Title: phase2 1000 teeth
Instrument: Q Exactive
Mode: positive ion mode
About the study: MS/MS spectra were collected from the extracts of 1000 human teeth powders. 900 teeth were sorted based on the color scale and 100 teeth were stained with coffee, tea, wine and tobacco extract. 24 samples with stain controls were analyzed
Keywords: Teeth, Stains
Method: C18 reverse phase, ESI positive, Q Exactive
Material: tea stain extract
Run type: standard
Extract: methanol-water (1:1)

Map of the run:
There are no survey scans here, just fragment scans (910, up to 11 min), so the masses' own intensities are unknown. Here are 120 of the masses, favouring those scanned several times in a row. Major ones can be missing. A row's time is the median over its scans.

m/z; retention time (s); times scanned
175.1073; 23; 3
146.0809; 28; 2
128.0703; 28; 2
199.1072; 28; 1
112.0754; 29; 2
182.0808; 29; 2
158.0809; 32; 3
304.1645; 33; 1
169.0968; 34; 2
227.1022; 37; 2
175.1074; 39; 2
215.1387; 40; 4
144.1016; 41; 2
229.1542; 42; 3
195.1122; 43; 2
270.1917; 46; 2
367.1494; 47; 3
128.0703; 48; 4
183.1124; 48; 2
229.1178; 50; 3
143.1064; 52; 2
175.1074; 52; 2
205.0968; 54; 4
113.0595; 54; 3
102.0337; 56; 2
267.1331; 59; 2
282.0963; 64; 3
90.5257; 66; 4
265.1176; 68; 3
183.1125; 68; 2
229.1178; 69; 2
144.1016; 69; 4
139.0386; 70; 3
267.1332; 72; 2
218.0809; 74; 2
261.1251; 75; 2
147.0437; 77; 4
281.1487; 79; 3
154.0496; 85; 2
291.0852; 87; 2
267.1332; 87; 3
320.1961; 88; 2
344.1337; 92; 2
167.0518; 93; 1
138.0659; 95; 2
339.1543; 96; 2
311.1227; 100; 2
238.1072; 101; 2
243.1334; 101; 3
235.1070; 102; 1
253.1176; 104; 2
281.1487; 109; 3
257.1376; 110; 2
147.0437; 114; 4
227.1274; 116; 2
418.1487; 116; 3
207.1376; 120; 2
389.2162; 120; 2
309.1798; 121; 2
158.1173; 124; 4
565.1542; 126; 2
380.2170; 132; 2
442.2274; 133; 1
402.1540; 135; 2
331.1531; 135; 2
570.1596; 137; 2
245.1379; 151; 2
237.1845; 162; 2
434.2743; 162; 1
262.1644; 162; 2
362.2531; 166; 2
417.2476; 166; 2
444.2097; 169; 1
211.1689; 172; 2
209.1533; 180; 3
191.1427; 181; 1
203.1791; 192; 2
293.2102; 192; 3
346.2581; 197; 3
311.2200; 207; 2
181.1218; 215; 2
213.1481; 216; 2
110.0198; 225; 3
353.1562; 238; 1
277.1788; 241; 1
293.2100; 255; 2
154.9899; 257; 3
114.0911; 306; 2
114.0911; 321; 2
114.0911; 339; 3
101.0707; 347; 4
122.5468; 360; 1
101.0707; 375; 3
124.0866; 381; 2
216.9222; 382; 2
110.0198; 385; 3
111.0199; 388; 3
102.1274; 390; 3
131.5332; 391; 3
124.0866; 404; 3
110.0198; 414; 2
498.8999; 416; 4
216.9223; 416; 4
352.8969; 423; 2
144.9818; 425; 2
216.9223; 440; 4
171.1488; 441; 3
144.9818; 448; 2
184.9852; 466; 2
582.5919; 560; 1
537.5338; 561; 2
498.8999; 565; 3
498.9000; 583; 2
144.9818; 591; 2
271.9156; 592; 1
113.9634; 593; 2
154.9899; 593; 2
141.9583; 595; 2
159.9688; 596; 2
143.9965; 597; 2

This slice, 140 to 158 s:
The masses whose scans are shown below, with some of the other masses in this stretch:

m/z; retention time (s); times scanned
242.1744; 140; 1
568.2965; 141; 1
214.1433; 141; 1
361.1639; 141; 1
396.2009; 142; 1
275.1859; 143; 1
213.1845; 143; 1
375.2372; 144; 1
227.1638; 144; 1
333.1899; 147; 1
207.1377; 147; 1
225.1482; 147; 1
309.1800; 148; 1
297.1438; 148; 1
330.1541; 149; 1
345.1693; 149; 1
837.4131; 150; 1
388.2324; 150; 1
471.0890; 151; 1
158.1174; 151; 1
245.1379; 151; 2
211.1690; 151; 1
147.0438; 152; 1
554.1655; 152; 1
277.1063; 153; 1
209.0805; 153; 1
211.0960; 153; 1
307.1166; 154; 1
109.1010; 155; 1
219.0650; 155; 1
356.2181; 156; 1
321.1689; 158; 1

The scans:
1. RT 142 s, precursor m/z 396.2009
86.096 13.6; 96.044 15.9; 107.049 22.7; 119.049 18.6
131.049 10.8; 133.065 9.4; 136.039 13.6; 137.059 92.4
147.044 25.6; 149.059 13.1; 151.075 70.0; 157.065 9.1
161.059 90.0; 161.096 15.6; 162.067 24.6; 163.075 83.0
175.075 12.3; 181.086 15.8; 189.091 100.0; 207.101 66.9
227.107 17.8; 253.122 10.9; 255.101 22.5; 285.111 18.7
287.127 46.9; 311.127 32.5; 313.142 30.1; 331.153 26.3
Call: [M+NH4]+ of C20H26O7, probably 4,7,9,9'-Tetrahydroxy-3,3'-dimethoxy-8-O-4'-neolignan, COc1cc(C(O)C(CO)Oc2ccc(CCCO)cc2OC)ccc1O. Estimated probability 0.72.
Structure candidates for C20H26O7 [M+NH4]+, most likely first:
- 4,7,9,9'-Tetrahydroxy-3,3'-dimethoxy-8-O-4'-neolignan, COc1cc(C(O)C(CO)Oc2ccc(CCCO)cc2OC)ccc1O: 0.72
- something else: 0.28
Annotated peaks:
- m/z 331.153 C19H23O5+
- m/z 313.142 C19H21O4+
- m/z 311.127 C19H19O4+
- m/z 287.127 C17H19O4+
- m/z 285.111 C17H17O4+
- m/z 253.122 C17H17O2+
- m/z 207.101 C12H15O3+ (loss of C8H15NO4)
- m/z 189.091 C12H13O2+
- m/z 181.086 C10H13O3+ (piece *Oc1ccc(CCCO)cc1OC)
- m/z 175.075 C11H11O2+
- m/z 163.075 C10H11O2+
- m/z 162.067 C10H10O2+•
- m/z 161.096 C11H13O+
- m/z 161.059 C10H9O2+
- m/z 157.065 C11H9O+
- m/z 151.075 C9H11O2+
- m/z 149.059 C9H9O2+
- m/z 147.044 C9H7O2+
- m/z 137.059 C8H9O2+
- m/z 133.065 C9H9O+
- m/z 131.049 C9H7O+
- m/z 119.049 C8H7O+
- m/z 107.049 C7H7O+ hydroxybenzyl

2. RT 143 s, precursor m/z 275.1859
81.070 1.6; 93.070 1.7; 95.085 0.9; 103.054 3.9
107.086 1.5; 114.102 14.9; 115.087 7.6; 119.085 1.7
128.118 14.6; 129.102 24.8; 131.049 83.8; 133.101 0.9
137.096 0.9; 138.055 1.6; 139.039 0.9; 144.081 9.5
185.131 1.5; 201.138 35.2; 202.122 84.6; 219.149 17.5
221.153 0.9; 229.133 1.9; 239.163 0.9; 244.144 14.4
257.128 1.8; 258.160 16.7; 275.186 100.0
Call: C15H23N4O+; most likely C15H22N4O as [M+H]+. No structure assigned. Estimated probability 0.92. Likely class: Cinnamic acids and derivatives.
Structure candidates for C15H22N4O [M+H]+, most likely first:
- CNC(=N)NCCCCNC(=O)C=Cc1ccccc1 (in silico): 0.19
- something else: 0.81
Annotated peaks:
- m/z 275.186 C15H23N4O+ (precursor)
- m/z 258.160 C15H20N3O+ (loss of NH3)
- m/z 244.144 C14H18N3O+ (loss of CH5N)
- m/z 219.149 C13H19N2O+ (loss of C2H4N2)
- m/z 202.122 C13H16NO+ (loss of C2H7N3)
- m/z 201.138 C13H17N2+ (loss of C2H6N2O)
- m/z 144.081 C10H10N+ (loss of C5H13N3O)
- m/z 131.049 C9H7O+ (loss of C6H16N4)
- m/z 129.102 C6H13N2O+ (loss of C9H10N2)
- m/z 128.118 C6H14N3+ (loss of C9H9NO)
- m/z 115.087 C5H11N2O+ (loss of C10H12N2)
- m/z 114.102 C5H12N3+ (loss of C10H11NO)
- m/z 103.054 C8H7+ (loss of C7H16N4O)

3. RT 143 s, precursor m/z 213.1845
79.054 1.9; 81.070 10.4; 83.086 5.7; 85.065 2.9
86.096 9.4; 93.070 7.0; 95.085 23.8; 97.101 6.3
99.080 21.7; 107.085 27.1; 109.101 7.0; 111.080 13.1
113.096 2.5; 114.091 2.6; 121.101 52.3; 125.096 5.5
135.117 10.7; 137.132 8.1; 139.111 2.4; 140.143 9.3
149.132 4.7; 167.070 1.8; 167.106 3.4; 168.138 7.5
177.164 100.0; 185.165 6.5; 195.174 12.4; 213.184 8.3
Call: Ion formula C13H25O2+; adduct and structure open. Estimated probability 1.00.
Annotated peaks:
- m/z 213.184 C13H25O2+ (precursor)
- m/z 195.174 C13H23O+ (loss of H2O)
- m/z 177.164 C13H21+ (loss of 2 H2O)
- m/z 149.132 C11H17+
- m/z 137.132 C10H17+ (loss of C3H8O2)
- m/z 135.117 C10H15+
- m/z 125.096 C8H13O+ (loss of C5H12O)
- m/z 111.080 C7H11O+ (loss of C6H14O)
- m/z 109.101 C8H13+ (loss of C5H12O2)
- m/z 107.085 C8H11+
- m/z 99.080 C6H11O+ (loss of C7H14O)
- m/z 97.101 C7H13+ (loss of C6H12O2)
- m/z 95.085 C7H11+ (loss of C6H14O2)
- m/z 93.070 C7H9+
- m/z 83.086 C6H11+ (loss of C7H14O2)
- m/z 81.070 C6H9+ (loss of C7H16O2)

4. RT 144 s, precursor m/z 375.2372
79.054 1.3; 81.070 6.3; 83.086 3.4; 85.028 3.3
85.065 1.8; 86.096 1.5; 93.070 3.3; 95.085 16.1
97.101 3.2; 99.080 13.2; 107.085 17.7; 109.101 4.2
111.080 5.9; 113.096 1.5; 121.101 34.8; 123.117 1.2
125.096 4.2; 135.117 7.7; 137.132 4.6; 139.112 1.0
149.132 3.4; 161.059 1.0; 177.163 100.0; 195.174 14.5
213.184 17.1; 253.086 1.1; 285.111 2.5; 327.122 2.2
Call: Tentatively Tsangane L 3-glucoside, CC1=C(CCC(C)O)C(C)(C)CC(OC2OC(CO)C(O)C(O)C2O)C1 or a related isomer (C19H34O7, [M+H]+). Estimated probability 0.65. Likely class: Prenol lipids.
Structure candidates for C19H34O7 [M+H]+, most likely first:
- Tsangane L 3-glucoside, CC1=C(CCC(C)O)C(C)(C)CC(OC2OC(CO)C(O)C(O)C2O)C1: 0.33
- CC1=C(CCC(C)OC2OC(CO)C(O)C(O)C2O)C(C)(C)CC(O)C1: 0.12
- something else: 0.55
Annotated peaks:
- m/z 213.184 C13H25O2+ (loss of C6H10O5)
- m/z 195.174 C13H23O+ (loss of C6H12O6)
- m/z 177.163 C13H21+ (loss of C6H14O7)
- m/z 137.132 C10H17+
- m/z 135.117 C10H15+
- m/z 125.096 C8H13O+
- m/z 121.101 C9H13+
- m/z 111.080 C7H11O+
- m/z 109.101 C8H13+
- m/z 107.085 C8H11+
- m/z 99.080 C6H11O+
- m/z 95.085 C7H11+
- m/z 81.070 C6H9+

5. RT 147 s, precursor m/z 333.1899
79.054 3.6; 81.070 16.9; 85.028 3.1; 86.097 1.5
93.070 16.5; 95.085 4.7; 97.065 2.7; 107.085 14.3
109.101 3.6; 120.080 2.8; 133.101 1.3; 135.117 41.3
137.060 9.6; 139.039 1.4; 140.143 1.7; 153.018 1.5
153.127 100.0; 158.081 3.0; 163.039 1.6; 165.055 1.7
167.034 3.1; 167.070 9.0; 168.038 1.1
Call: C16H29O7+; most likely C16H28O7 as [M+H]+. No structure assigned. Estimated probability 0.85.
Annotated peaks:
- m/z 167.070 C9H11O3+
- m/z 153.127 C10H17O+ (loss of C6H12O6)
- m/z 137.060 C8H9O2+
- m/z 135.117 C10H15+ (loss of C6H14O7)
- m/z 107.085 C8H11+
- m/z 95.085 C7H11+
- m/z 93.070 C7H9+
- m/z 81.070 C6H9+

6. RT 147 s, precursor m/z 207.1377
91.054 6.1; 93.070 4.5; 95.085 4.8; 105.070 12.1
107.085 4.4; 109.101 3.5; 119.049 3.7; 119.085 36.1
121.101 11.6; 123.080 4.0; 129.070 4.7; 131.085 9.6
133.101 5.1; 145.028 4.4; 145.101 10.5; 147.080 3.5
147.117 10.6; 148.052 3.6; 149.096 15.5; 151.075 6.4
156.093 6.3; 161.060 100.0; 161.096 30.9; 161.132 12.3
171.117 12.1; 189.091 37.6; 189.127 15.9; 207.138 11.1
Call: Ion formula C13H19O2+; adduct and structure open. Estimated probability 1.00.
Annotated peaks:
- m/z 207.138 C13H19O2+ (precursor)
- m/z 189.127 C13H17O+ (loss of H2O)
- m/z 171.117 C13H15+ (loss of 2 H2O)
- m/z 161.132 C12H17+ (loss of CH2O2)
- m/z 161.096 C11H13O+ (loss of C2H6O)
- m/z 151.075 C9H11O2+ (loss of C4H8)
- m/z 149.096 C10H13O+ (loss of C3H6O)
- m/z 147.117 C11H15+ (loss of C2H4O2)
- m/z 145.101 C11H13+ (loss of C2H6O2)
- m/z 133.101 C10H13+ (loss of C3H6O2)
- m/z 131.085 C10H11+ (loss of C3H8O2)
- m/z 129.070 C10H9+
- m/z 123.080 C8H11O+ (loss of C5H8O)
- m/z 121.101 C9H13+ (loss of C4H6O2)
- m/z 119.085 C9H11+ (loss of C4H8O2)
- m/z 107.085 C8H11+ (loss of C5H8O2)
- m/z 105.070 C8H9+ (loss of C5H10O2)
- m/z 95.085 C7H11+ (loss of C6H8O2)
- m/z 93.070 C7H9+ (loss of C6H10O2)
- m/z 91.054 C7H7+ (loss of C6H12O2)

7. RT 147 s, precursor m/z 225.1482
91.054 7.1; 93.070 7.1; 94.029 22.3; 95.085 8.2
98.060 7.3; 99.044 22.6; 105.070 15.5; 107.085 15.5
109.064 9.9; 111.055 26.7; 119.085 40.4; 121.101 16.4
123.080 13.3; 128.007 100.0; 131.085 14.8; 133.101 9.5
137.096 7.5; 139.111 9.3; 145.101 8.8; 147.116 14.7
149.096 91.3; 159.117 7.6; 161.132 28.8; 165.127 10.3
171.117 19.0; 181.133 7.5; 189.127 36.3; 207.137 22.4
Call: C13H21O3+; most likely C13H20O3 as [M+H]+. No structure assigned. Estimated probability 0.82.
Annotated peaks:
- m/z 207.137 C13H19O2+ (loss of H2O)
- m/z 189.127 C13H17O+ (loss of 2 H2O)
- m/z 171.117 C13H15+ (loss of 3 H2O)
- m/z 165.127 C11H17O+ (loss of C2H4O2)
- m/z 161.132 C12H17+ (loss of CH2O2 + H2O)
- m/z 159.117 C12H15+
- m/z 149.096 C10H13O+ (loss of C3H8O2)
- m/z 147.116 C11H15+ (loss of C2H6O3)
- m/z 145.101 C11H13+
- m/z 139.111 C9H15O+ (loss of C4H6O2)
- m/z 137.096 C9H13O+ (loss of C4H8O2)
- m/z 133.101 C10H13+ (loss of C3H8O3)
- m/z 131.085 C10H11+
- m/z 123.080 C8H11O+ (loss of C5H10O2)
- m/z 121.101 C9H13+ (loss of C4H8O3)
- m/z 119.085 C9H11+ (loss of C4H10O3)
- m/z 109.064 C7H9O+ (loss of C6H12O2)
- m/z 107.085 C8H11+ (loss of C5H10O3)
- m/z 105.070 C8H9+ (loss of C5H12O3)
- m/z 99.044 C5H7O2+ (loss of C8H14O)
- m/z 95.085 C7H11+ (loss of C6H10O3)
- m/z 93.070 C7H9+ (loss of C6H12O3)
- m/z 91.054 C7H7+ (loss of C6H14O3)

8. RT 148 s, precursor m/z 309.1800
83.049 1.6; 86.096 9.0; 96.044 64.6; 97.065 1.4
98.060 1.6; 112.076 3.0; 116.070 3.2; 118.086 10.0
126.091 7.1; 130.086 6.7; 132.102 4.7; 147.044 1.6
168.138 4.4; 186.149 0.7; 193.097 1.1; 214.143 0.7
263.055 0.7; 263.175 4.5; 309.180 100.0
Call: Tentative composition C16H25N2O4+. Estimated probability 0.69.
Annotated peaks:
- m/z 309.180 C16H25N2O4+ (precursor)
- m/z 263.175 C15H23N2O2+ (loss of CH2O2)
- m/z 168.138 C10H18NO+ (loss of C6H7NO3)
- m/z 132.102 C6H14NO2+ (loss of C10H11NO2)
- m/z 130.086 C6H12NO2+ (loss of C10H13NO2)
- m/z 126.091 C7H12NO+ (loss of C9H13NO3)
- m/z 118.086 C5H12NO2+ (loss of C11H13NO2)
- m/z 116.070 C5H10NO2+ (loss of C11H15NO2)
- m/z 112.076 C6H10NO+ (loss of C10H15NO3)
- m/z 96.044 C5H6NO+
- m/z 86.096 C5H12N+

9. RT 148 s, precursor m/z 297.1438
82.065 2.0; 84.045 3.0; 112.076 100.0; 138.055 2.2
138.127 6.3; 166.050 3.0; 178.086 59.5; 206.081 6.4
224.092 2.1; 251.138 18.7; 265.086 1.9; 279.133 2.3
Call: Ion formula C14H21N2O5+; adduct and structure open. Estimated probability 0.96.
Annotated peaks:
- m/z 251.138 C13H19N2O3+ (loss of CH2O2)
- m/z 206.081 C11H12NO3+ (loss of C3H9NO2)
- m/z 178.086 C10H12NO2+ (loss of C4H9NO3)
- m/z 138.127 C9H16N+ (loss of C5H5NO5)
- m/z 112.076 C6H10NO+ (loss of C8H11NO4)

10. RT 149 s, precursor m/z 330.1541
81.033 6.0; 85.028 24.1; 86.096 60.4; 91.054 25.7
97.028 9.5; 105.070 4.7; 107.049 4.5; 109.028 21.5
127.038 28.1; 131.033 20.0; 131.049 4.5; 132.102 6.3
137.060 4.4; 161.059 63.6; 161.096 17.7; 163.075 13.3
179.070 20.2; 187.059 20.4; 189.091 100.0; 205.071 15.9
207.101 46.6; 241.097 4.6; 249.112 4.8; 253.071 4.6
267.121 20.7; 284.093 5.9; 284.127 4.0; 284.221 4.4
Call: Ion formula C15H24NO7+; adduct and structure open. Estimated probability 0.93.
Annotated peaks:
- m/z 253.071 C12H13O6+
- m/z 249.112 C14H17O4+
- m/z 207.101 C12H15O3+ (loss of C3H9NO4)
- m/z 205.071 C8H13O6+ (loss of C7H11NO)
- m/z 189.091 C12H13O2+
- m/z 187.059 C8H11O5+ (loss of C7H13NO2)
- m/z 179.070 C10H11O3+ (loss of C5H13NO4)
- m/z 163.075 C10H11O2+ (loss of C5H13NO5)
- m/z 161.096 C11H13O+ (loss of C4H11NO6)
- m/z 161.059 C10H9O2+
- m/z 137.060 C8H9O2+ (loss of C7H15NO5)
- m/z 131.049 C9H7O+
- m/z 131.033 C5H7O4+ (loss of C10H17NO3)
- m/z 127.038 C6H7O3+
- m/z 109.028 C6H5O2+
- m/z 107.049 C7H7O+
- m/z 105.070 C8H9+
- m/z 97.028 C5H5O2+
- m/z 91.054 C7H7+
- m/z 85.028 C4H5O2+
- m/z 81.033 C5H5O+

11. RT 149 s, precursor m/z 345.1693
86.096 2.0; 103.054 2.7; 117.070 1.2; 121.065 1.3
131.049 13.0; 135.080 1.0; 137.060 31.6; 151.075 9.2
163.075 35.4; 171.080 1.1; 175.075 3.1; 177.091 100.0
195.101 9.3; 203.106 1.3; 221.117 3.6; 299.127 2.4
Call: C20H25O5+; most likely C20H24O5 as [M+H]+. No structure assigned. Estimated probability 0.94.
Annotated peaks:
- m/z 195.101 C11H15O3+ (loss of C9H10O2)
- m/z 177.091 C11H13O2+ (loss of C9H12O3)
- m/z 163.075 C10H11O2+ (loss of C10H14O3)
- m/z 151.075 C9H11O2+ (loss of C11H14O3)
- m/z 137.060 C8H9O2+
- m/z 131.049 C9H7O+

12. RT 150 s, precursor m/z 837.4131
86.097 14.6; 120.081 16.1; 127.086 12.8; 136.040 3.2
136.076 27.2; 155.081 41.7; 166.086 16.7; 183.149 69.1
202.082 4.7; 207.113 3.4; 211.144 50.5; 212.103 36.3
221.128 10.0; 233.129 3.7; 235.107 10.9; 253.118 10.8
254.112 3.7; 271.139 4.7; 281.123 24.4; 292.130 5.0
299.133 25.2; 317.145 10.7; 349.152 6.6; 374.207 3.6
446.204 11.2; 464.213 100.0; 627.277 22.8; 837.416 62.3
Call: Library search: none. No confident formula. Small ions: 155.081 C7H11N2O2+, 136.076 C8H10NO+, 127.086 C6H11N2O+, 120.081 C8H10N+, 86.097 C5H12N+. Commonly read as 136.076 (tyrosine immonium), 120.081 (phenylalanine immonium), though other structures fit.

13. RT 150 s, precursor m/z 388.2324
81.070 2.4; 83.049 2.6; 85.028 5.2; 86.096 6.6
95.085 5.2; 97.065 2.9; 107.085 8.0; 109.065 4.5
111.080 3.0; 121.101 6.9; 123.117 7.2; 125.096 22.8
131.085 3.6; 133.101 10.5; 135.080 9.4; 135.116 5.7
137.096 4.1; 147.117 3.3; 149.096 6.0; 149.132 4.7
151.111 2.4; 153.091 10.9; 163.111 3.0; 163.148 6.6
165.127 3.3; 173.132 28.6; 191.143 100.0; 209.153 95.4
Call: Ion formula C19H34NO7+; adduct and structure open. Estimated probability 1.00.
Annotated peaks:
- m/z 209.153 C13H21O2+ (loss of C6H13NO5)
- m/z 191.143 C13H19O+ (loss of C6H15NO6)
- m/z 173.132 C13H17+
- m/z 163.148 C12H19+
- m/z 153.091 C9H13O2+
- m/z 149.132 C11H17+
- m/z 149.096 C10H13O+
- m/z 137.096 C9H13O+
- m/z 135.116 C10H15+
- m/z 135.080 C9H11O+
- m/z 133.101 C10H13+
- m/z 125.096 C8H13O+
- m/z 123.117 C9H15+
- m/z 121.101 C9H13+
- m/z 109.065 C7H9O+
- m/z 107.085 C8H11+
- m/z 95.085 C7H11+
- m/z 85.028 C4H5O2+

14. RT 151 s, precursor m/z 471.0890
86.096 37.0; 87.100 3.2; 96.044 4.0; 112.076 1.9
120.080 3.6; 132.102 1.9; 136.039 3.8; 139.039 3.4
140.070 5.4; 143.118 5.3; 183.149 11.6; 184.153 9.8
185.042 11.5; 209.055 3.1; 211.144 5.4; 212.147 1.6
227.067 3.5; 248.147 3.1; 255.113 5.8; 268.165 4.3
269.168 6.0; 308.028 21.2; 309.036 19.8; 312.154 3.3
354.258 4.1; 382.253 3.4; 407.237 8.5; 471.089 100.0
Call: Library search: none. No confident formula. Neutral losses: C6H10O5 to 309.036. Small ions: 143.118 C7H15N2O+, 140.070 C7H10NO2+, 139.039 C7H7O3+, 132.102 C6H14NO2+, 120.080 C8H10N+, 112.076 C6H10NO+, 96.044 C5H6NO+, 86.096 C5H12N+. Commonly read as 86.096 (leucine or isoleucine immonium), though other structures fit.

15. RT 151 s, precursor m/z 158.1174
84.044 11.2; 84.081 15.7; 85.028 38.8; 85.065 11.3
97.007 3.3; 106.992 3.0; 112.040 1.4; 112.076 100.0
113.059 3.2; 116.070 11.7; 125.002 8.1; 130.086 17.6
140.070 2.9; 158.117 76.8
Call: C8H16NO2+; most likely C8H15NO2 as [M+H]+. No structure assigned. Estimated probability 0.72.
Annotated peaks:
- m/z 158.117 C8H16NO2+ (precursor)
- m/z 130.086 C6H12NO2+ (loss of C2H4)
- m/z 116.070 C5H10NO2+ (loss of C3H6)
- m/z 112.076 C6H10NO+ (loss of C2H6O)
- m/z 85.065 C5H9O+ (loss of C3H7NO)
- m/z 85.028 C4H5O2+ (loss of C4H11N)
- m/z 84.081 C5H10N+ (loss of C3H6O2)
- m/z 84.044 C4H6NO+ (loss of C4H10O)

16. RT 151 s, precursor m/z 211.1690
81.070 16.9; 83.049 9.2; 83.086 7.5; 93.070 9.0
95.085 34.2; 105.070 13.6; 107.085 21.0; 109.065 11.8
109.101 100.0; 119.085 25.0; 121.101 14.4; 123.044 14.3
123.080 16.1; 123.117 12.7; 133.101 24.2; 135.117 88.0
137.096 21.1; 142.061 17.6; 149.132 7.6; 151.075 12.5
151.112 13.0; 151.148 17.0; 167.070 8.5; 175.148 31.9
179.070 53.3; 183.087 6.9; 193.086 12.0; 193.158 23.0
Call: C13H23O2+; most likely C13H22O2 as [M+H]+. No structure assigned. Estimated probability 0.90.
Annotated peaks:
- m/z 193.158 C13H21O+ (loss of H2O)
- m/z 175.148 C13H19+ (loss of 2 H2O)
- m/z 151.148 C11H19+ (loss of C2H4O2)
- m/z 151.112 C10H15O+ (loss of C3H8O)
- m/z 149.132 C11H17+ (loss of C2H6O2)
- m/z 137.096 C9H13O+ (loss of C4H10O)
- m/z 135.117 C10H15+ (loss of C3H8O2)
- m/z 133.101 C10H13+
- m/z 123.117 C9H15+ (loss of C4H8O2)
- m/z 123.080 C8H11O+ (loss of C5H12O)
- m/z 121.101 C9H13+ (loss of C4H10O2)
- m/z 109.101 C8H13+ (loss of C5H10O2)
- m/z 109.065 C7H9O+ (loss of C6H14O)
- m/z 107.085 C8H11+ (loss of C5H12O2)
- m/z 105.070 C8H9+
- m/z 95.085 C7H11+ (loss of C6H12O2)
- m/z 93.070 C7H9+ (loss of C6H14O2)
- m/z 83.086 C6H11+ (loss of C7H12O2)
- m/z 83.049 C5H7O+ (loss of C8H16O)
- m/z 81.070 C6H9+ (loss of C7H14O2)

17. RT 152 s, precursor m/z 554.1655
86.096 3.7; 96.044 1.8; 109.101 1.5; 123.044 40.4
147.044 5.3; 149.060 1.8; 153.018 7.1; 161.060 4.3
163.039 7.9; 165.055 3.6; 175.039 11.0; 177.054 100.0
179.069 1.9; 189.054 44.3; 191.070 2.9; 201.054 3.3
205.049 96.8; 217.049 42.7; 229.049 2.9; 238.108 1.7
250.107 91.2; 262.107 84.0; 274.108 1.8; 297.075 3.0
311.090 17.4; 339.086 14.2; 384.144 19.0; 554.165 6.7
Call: [M+H]+ of C28H27NO11. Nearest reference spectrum Purines I-IV gallate, CCN1C(=O)CCC1c1c(O)cc(O)c2c1OC(c1ccc(O)c(O)c1)C(OC(=O)c1cc(O)c(O)c(O)c1)C2; the fit is partial, so an isomer is as likely.
Annotated peaks:
- m/z 554.165 C28H28NO11+ (precursor)
- m/z 384.144 C21H22NO6+ (loss of C7H6O5)
- m/z 262.107 C14H16NO4+
- m/z 250.107 C13H16NO4+
- m/z 205.049 C11H9O4+
- m/z 189.054 C11H9O3+
- m/z 177.054 C10H9O3+
- m/z 153.018 C7H5O4+
- m/z 123.044 C7H7O2+

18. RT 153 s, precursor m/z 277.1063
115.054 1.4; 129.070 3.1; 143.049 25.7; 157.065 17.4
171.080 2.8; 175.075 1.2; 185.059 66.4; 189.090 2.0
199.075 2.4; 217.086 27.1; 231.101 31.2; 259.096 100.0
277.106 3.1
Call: C15H17O5+; most likely C15H16O5 as [M+H]+. No structure assigned. Estimated probability 0.88.
Annotated peaks:
- m/z 277.106 C15H17O5+ (precursor)
- m/z 259.096 C15H15O4+ (loss of H2O)
- m/z 231.101 C14H15O3+ (loss of CH2O2)
- m/z 217.086 C13H13O3+ (loss of C2H4O2)
- m/z 185.059 C12H9O2+ (loss of C3H8O3)
- m/z 157.065 C11H9O+ (loss of C4H8O4)
- m/z 143.049 C10H7O+ (loss of C5H10O4)

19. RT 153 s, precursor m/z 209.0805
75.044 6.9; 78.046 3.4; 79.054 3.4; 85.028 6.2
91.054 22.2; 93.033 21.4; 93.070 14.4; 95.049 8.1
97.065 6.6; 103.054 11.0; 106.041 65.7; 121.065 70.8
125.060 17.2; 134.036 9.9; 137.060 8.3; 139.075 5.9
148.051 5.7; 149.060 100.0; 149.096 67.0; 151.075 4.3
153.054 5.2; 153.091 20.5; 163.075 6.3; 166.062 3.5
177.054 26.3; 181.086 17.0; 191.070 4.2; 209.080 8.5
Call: Ion formula C11H13O4+; adduct and structure open. Estimated probability 1.00.
Annotated peaks:
- m/z 209.080 C11H13O4+ (precursor)
- m/z 191.070 C11H11O3+ (loss of H2O)
- m/z 181.086 C10H13O3+ (loss of CO)
- m/z 177.054 C10H9O3+ (loss of CH4O)
- m/z 163.075 C10H11O2+ (loss of CH2O2)
- m/z 153.091 C9H13O2+ (loss of C2O2)
- m/z 153.054 C8H9O3+ (loss of C3H4O)
- m/z 151.075 C9H11O2+ (loss of C2H2O2)
- m/z 149.060 C9H9O2+ (loss of C2H4O2)
- m/z 139.075 C8H11O2+ (loss of C3H2O2)
- m/z 137.060 C8H9O2+ (loss of C3H4O2)
- m/z 125.060 C7H9O2+ (loss of C4H4O2)
- m/z 121.065 C8H9O+ (loss of C3H4O3)
- m/z 106.041 C7H6O+•
- m/z 103.054 C8H7+ (loss of C3H6O4)
- m/z 97.065 C6H9O+ (loss of C5H4O3)
- m/z 95.049 C6H7O+ (loss of C5H6O3)
- m/z 93.070 C7H9+ (loss of C4H4O4)
- m/z 93.033 C6H5O+ (loss of C5H8O3)
- m/z 91.054 C7H7+ (loss of C4H6O4)
- m/z 85.028 C4H5O2+ (loss of C7H8O2)
- m/z 75.044 C3H7O2+ (loss of C8H6O2)

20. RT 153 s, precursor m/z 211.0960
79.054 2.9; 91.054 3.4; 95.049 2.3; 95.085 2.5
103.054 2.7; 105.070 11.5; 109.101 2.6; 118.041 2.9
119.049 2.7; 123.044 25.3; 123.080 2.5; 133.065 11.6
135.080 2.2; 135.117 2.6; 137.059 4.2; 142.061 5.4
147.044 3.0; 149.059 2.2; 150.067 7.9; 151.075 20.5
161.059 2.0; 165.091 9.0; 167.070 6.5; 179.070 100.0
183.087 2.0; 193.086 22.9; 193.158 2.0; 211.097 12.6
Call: Ion formula C11H15O4+; adduct and structure open. Estimated probability 1.00.
Annotated peaks:
- m/z 211.097 C11H15O4+ (precursor)
- m/z 193.086 C11H13O3+ (loss of H2O)
- m/z 179.070 C10H11O3+ (loss of CH4O)
- m/z 167.070 C9H11O3+ (loss of C2H4O)
- m/z 165.091 C10H13O2+ (loss of CH2O2)
- m/z 151.075 C9H11O2+ (loss of C2H4O2)
- m/z 137.059 C8H9O2+ (loss of C3H6O2)
- m/z 133.065 C9H9O+ (loss of C2H6O3)
- m/z 123.044 C7H7O2+ (loss of C4H8O2)
- m/z 105.070 C8H9+ (loss of C3H6O4)

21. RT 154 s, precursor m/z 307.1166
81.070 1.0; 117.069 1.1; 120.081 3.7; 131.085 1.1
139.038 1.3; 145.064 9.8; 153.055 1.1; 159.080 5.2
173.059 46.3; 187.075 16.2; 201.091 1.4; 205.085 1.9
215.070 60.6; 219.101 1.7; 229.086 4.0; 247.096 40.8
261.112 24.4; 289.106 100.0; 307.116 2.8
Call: Ion formula C16H19O6+; adduct and structure open. Estimated probability 0.98.
Annotated peaks:
- m/z 307.116 C16H19O6+ (precursor)
- m/z 289.106 C16H17O5+ (loss of H2O)
- m/z 261.112 C15H17O4+ (loss of CH2O2)
- m/z 247.096 C14H15O4+ (loss of C2H4O2)
- m/z 215.070 C13H11O3+ (loss of C3H8O3)
- m/z 187.075 C12H11O2+ (loss of C4H8O4)
- m/z 173.059 C11H9O2+ (loss of C5H10O4)
- m/z 159.080 C11H11O+ (loss of C5H8O5)
- m/z 145.064 C10H9O+ (loss of C6H10O5)

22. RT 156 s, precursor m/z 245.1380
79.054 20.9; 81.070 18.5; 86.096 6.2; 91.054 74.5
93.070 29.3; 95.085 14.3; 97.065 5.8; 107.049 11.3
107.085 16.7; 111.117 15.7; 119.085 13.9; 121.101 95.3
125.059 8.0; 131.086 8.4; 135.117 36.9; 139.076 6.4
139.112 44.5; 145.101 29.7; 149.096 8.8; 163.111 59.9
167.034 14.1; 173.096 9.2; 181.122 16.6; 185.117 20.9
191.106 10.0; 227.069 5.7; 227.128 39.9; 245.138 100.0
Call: Ion formula C12H21O5+; adduct and structure open. Estimated probability 1.00.
Annotated peaks:
- m/z 245.138 C12H21O5+ (precursor)
- m/z 227.128 C12H19O4+ (loss of H2O)
- m/z 191.106 C12H15O2+ (loss of 3 H2O)
- m/z 185.117 C10H17O3+ (loss of C2H4O2)
- m/z 181.122 C11H17O2+ (loss of CH2O2 + H2O)
- m/z 173.096 C12H13O+
- m/z 163.111 C11H15O+
- m/z 149.096 C10H13O+
- m/z 145.101 C11H13+
- m/z 139.112 C9H15O+ (loss of C3H6O4)
- m/z 139.076 C8H11O2+ (loss of C4H10O3)
- m/z 135.117 C10H15+ (loss of C2H6O5)
- m/z 131.086 C10H11+
- m/z 125.059 C7H9O2+ (loss of C5H12O3)
- m/z 121.101 C9H13+ (loss of C3H8O5)
- m/z 119.085 C9H11+
- m/z 111.117 C8H15+ (loss of C4H6O5)
- m/z 107.085 C8H11+ (loss of C4H10O5)
- m/z 107.049 C7H7O+
- m/z 97.065 C6H9O+ (loss of C6H12O4)
- m/z 95.085 C7H11+ (loss of C5H10O5)
- m/z 93.070 C7H9+ (loss of C5H12O5)
- m/z 91.054 C7H7+
- m/z 81.070 C6H9+ (loss of C6H12O5)
- m/z 79.054 C6H7+ (loss of C6H14O5)

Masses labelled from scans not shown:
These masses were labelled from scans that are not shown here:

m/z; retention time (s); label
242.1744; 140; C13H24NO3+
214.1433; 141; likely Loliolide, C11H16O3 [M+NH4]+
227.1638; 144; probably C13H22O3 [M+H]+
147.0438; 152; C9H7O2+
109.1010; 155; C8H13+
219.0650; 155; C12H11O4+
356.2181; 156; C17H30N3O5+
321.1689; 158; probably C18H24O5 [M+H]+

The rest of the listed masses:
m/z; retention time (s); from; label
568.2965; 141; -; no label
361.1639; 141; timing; probably [M+H-H2O]+ of the molecule that gives 396.2009 (C20H26O7)
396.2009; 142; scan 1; likely 4,7,9,9'-Tetrahydroxy-3,3'-dimethoxy-8-O-4'-neolignan, C20H26O7 [M+NH4]+
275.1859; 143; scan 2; probably C15H22N4O [M+H]+
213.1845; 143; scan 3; C13H25O2+
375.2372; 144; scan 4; tentatively Tsangane L 3-glucoside or an isomer, C19H34O7 [M+H]+
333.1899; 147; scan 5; probably C16H28O7 [M+H]+
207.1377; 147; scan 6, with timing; probably [M+H-H2O]+ of the molecule that gives 225.1482 (C13H20O3)
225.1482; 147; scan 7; probably C13H20O3 [M+H]+
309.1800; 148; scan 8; tentatively C16H25N2O4+
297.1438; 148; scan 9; C14H21N2O5+
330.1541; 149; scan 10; C15H24NO7+
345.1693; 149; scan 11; probably C20H24O5 [M+H]+
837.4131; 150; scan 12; no label
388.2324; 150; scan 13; C19H34NO7+
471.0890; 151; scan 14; no label
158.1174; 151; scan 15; probably C8H15NO2 [M+H]+
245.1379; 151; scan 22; C12H21O5+
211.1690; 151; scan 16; probably C13H22O2 [M+H]+
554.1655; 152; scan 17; tentatively Purines I-IV gallate or an isomer, C28H27NO11 [M+H]+
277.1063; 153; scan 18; probably C15H16O5 [M+H]+
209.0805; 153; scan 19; C11H13O4+
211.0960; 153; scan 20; C11H15O4+
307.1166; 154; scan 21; C16H19O6+

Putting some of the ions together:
- At 142 s, 2 masses probably come from one molecule, likely 4,7,9,9'-Tetrahydroxy-3,3'-dimethoxy-8-O-4'-neolignan (C20H26O7): 396.2009 [M+NH4]+ and 361.1639 [M+H-H2O]+.
- At 147 s, 2 masses probably come from one molecule, C13H20O3: 225.1482 [M+H]+ and 207.1377 [M+H-H2O]+.